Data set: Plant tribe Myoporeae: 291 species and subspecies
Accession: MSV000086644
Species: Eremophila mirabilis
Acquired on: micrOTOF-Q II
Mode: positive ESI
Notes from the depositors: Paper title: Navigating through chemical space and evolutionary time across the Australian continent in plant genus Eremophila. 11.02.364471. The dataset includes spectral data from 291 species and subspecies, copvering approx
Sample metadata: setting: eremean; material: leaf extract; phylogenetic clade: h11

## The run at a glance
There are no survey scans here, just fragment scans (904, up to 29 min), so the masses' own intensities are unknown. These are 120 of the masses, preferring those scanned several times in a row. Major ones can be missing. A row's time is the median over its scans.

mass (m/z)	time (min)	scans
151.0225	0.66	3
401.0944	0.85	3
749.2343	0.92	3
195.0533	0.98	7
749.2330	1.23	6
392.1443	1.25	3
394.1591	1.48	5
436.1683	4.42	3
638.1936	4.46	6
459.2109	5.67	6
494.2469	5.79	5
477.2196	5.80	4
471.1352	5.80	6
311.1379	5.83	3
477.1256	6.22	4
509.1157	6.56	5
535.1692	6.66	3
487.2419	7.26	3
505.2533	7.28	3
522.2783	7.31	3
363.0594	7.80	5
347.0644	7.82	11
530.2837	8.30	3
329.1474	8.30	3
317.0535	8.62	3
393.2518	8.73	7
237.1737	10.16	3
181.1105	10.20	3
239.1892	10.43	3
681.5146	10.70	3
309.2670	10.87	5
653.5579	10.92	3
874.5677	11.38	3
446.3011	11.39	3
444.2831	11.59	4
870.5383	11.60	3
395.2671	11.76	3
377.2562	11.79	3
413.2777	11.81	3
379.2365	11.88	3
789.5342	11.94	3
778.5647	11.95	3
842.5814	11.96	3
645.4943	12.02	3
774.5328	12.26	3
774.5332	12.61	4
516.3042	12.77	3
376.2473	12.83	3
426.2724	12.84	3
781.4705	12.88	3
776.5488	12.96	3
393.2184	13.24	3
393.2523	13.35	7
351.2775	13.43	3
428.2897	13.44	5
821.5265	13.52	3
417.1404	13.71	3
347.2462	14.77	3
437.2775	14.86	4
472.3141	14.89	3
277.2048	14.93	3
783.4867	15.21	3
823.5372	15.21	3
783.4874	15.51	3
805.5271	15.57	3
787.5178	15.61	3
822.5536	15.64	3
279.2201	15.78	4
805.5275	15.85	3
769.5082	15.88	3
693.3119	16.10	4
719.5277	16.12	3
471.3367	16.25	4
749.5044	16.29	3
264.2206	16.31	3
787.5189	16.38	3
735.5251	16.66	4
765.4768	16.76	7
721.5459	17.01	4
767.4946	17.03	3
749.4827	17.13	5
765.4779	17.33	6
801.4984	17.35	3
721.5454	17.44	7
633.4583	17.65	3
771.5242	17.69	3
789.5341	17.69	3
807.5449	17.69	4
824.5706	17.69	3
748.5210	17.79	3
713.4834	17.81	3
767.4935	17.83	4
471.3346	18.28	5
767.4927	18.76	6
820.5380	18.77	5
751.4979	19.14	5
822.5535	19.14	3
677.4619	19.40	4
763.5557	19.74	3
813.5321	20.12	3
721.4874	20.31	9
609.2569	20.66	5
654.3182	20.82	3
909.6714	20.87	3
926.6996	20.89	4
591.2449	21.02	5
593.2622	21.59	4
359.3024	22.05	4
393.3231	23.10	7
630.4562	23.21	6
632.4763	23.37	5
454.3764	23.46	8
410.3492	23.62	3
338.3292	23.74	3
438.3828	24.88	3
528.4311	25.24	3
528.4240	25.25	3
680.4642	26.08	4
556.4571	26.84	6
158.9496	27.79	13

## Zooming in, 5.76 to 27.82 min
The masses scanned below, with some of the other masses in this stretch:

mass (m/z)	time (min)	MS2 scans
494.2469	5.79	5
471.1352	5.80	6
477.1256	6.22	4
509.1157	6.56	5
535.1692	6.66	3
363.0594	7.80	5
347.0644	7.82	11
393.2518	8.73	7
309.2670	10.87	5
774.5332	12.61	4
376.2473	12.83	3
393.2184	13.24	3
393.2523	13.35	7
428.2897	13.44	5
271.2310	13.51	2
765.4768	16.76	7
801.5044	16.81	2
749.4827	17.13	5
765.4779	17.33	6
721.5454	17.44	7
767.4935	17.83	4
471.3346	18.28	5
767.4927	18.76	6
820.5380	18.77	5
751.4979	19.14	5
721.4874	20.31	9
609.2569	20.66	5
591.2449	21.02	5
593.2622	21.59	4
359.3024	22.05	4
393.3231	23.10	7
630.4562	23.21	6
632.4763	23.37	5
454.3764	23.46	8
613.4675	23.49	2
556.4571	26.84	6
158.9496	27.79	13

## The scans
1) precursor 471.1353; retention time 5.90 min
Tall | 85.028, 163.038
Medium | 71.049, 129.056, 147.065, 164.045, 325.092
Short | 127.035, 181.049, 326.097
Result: Reads as metal adduct ion.

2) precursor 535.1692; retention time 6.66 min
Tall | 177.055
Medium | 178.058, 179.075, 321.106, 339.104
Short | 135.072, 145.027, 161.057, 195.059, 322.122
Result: Tentative composition C22H31O15+. This scan alone may not settle the call.
Peaks:
- 339.104 C16H19O8+
- 321.106 C9H21O12+
- 177.055 C10H9O3+

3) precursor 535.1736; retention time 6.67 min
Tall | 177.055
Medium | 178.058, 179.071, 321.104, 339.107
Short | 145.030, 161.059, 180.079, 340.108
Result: Tentative composition C26H31O12+. This scan alone may not settle the call.
Peaks:
- 339.107 C16H19O8+
- 321.104 C9H21O12+
- 179.071 C10H11O3+
- 177.055 C10H9O3+

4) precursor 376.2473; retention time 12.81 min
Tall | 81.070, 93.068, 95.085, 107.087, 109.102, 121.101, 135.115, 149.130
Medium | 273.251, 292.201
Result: Tentative composition C22H34NO4+. Class: Prenol lipids.
Peaks:
- 109.102 C8H13+
- 107.087 C8H11+
- 95.085 C7H11+
- 93.068 C7H9+
- 81.070 C6H9+

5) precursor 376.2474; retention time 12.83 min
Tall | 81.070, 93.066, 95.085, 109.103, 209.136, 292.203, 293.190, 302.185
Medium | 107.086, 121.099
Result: Tentative composition C22H34NO4+. This scan alone may not settle the call.
Peaks:
- 293.190 C21H25O+
- 109.103 C8H13+
- 107.086 C8H11+
- 95.085 C7H11+
- 81.070 C6H9+

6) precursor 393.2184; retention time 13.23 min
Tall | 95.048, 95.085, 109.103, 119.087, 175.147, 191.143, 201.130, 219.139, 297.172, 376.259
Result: Tentative composition C24H29N2O3+. This spectrum alone may not be enough to confirm it.
Candidates for C24H28N2O3 [M+H]+, with the chance of each:
- 0.38 Alternarizine A, CC(C)=CCOc1ccc(CC2NC(=O)C(Cc3ccccc3)N(C)C2=O)cc1
- 0.62 not listed
Peaks:
- 219.139 C14H19O2+
- 191.143 C13H19O+
- 175.147 C13H19+
- 119.087 C9H11+
- 95.085 C7H11+
- 95.048 C6H7O+

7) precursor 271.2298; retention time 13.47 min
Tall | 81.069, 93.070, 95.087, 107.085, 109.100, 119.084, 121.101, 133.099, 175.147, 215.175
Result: Tentative composition C16H31O3+.
Peaks:
- 175.147 C13H19+
- 119.084 C9H11+
- 109.100 C8H13+
- 107.085 C8H11+
- 95.087 C7H11+
- 93.070 C7H9+
- 81.069 C6H9+

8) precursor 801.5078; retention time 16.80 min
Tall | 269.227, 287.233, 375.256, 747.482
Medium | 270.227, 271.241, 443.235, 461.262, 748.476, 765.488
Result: Tentative composition C46H74O9P+.
Peaks:
- 765.488 C46H70O7P+ (2 H2O lost)
- 461.262 C23H42O7P+
- 443.235 C26H36O4P+
- 375.256 C23H35O4+
- 287.233 C20H31O+
- 271.241 C20H31+
- 269.227 C20H29+

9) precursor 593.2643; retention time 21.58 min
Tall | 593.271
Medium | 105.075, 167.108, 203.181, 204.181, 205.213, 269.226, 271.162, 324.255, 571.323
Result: Tentative composition C32H42NaO9+. This scan alone may not settle the call.

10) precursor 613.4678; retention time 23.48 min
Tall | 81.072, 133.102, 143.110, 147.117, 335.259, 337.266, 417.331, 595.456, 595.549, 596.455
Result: Tentative composition C35H65O8+. This scan alone may not settle the call.
Candidates for C35H64O8 [M+H]+, with the chance of each:
- 0.20 Annopentocin A, CCCCCCCCCCCCC(O)C(O)CCC(O)C1CCC(CC(O)CCCCCC(O)CC2=CC(C)OC2=O)O1
- 0.05 CCCCCCCCCCCCC(O)C1CCC(C(O)CCCCC(O)CCCCCC(O)CC2=CC(C)(O)OC2=O)O1
- 0.05 Annomuricin B, CCCCCCCCCCCCC(O)C1CCC(C(O)CCCC(O)C(O)CCCCCC(O)CC2=CC(C)OC2=O)O1
- 0.04 CCCCCCCCC(O)C(O)CCC(O)C1CCC(C(O)CCCCCCCCCCC(O)CC2=CC(C)OC2=O)O1
- 0.66 not listed
Peaks:
- 595.456 C35H63O7+ (H2O lost)
- 335.259 C21H35O3+
- 147.117 C11H15+
- 133.102 C10H13+
- 81.072 C6H9+

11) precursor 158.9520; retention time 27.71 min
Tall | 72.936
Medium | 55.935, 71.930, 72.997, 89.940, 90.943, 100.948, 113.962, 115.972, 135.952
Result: Reads as inorganic or metal-containing ion.

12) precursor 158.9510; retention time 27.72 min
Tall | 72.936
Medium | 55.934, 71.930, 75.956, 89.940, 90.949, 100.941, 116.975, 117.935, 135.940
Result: Reads as inorganic or metal-containing ion.

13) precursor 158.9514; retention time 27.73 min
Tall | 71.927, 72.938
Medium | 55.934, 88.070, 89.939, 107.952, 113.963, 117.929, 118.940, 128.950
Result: Reads as inorganic or metal-containing ion.

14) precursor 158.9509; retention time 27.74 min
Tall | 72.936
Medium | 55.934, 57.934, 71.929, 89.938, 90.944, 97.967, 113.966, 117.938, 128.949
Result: Reads as inorganic or metal-containing ion.

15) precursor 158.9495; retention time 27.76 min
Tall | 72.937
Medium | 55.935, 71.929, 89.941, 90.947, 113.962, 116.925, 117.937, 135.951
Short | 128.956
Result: Reads as inorganic or metal-containing ion.

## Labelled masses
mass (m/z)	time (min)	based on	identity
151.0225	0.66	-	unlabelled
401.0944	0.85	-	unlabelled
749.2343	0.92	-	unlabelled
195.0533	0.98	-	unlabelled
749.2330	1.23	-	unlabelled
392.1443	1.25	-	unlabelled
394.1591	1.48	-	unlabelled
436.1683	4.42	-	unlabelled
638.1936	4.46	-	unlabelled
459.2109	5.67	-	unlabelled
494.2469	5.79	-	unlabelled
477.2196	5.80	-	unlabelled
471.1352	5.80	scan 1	probably a metal adduct ion
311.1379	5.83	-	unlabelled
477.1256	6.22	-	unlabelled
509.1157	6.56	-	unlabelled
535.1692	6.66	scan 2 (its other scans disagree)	tentatively C22H31O15+
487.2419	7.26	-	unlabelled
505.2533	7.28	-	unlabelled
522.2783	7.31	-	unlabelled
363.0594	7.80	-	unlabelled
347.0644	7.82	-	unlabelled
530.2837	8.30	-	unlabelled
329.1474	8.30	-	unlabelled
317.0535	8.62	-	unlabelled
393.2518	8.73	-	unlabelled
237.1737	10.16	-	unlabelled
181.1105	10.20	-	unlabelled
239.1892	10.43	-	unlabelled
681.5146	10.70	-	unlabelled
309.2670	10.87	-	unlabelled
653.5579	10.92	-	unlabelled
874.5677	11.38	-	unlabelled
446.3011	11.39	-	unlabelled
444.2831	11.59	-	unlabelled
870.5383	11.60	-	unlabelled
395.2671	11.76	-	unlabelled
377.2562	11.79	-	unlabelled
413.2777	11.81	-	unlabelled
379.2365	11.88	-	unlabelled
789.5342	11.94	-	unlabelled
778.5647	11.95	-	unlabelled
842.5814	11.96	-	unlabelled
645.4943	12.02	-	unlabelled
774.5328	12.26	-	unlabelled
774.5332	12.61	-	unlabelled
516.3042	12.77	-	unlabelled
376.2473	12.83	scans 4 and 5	tentatively C22H34NO4+
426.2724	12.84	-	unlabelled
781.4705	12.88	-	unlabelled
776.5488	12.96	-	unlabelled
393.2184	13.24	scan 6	tentatively C24H29N2O3+
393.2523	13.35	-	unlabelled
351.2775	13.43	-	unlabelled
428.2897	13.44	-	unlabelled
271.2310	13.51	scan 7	tentatively C16H31O3+
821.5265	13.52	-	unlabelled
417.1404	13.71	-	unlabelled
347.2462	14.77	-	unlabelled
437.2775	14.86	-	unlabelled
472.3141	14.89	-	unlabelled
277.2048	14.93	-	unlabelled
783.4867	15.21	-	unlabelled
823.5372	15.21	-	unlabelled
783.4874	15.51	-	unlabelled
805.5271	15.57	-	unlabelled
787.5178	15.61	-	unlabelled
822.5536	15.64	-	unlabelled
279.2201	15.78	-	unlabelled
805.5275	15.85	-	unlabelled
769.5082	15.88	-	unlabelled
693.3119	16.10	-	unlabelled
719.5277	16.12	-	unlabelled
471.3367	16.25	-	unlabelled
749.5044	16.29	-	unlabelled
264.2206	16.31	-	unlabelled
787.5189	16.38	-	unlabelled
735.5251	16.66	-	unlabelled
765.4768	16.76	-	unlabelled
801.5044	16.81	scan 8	tentatively C46H74O9P+
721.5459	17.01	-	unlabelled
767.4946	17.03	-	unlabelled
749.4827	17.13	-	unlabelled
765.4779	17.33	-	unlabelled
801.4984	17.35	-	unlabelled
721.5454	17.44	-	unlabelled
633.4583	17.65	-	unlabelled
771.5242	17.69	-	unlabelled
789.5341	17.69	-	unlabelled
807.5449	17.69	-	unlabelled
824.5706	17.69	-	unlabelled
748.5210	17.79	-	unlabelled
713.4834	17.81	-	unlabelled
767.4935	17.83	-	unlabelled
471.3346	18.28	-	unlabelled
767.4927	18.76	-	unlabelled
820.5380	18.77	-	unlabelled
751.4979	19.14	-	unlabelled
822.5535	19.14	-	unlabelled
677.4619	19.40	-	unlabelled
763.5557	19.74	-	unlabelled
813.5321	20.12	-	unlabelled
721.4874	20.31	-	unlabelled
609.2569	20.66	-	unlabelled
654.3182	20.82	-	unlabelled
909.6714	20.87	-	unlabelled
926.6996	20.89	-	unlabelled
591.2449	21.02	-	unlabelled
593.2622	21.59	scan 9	tentatively C32H42NaO9+
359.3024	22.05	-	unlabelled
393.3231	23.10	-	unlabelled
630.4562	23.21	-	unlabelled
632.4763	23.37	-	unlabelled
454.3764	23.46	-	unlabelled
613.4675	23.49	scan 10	tentatively C35H65O8+
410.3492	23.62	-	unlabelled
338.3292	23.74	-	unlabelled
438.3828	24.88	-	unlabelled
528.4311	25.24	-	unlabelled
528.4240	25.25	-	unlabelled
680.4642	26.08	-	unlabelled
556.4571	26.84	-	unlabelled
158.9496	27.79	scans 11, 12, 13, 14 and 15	probably an inorganic or metal-containing ion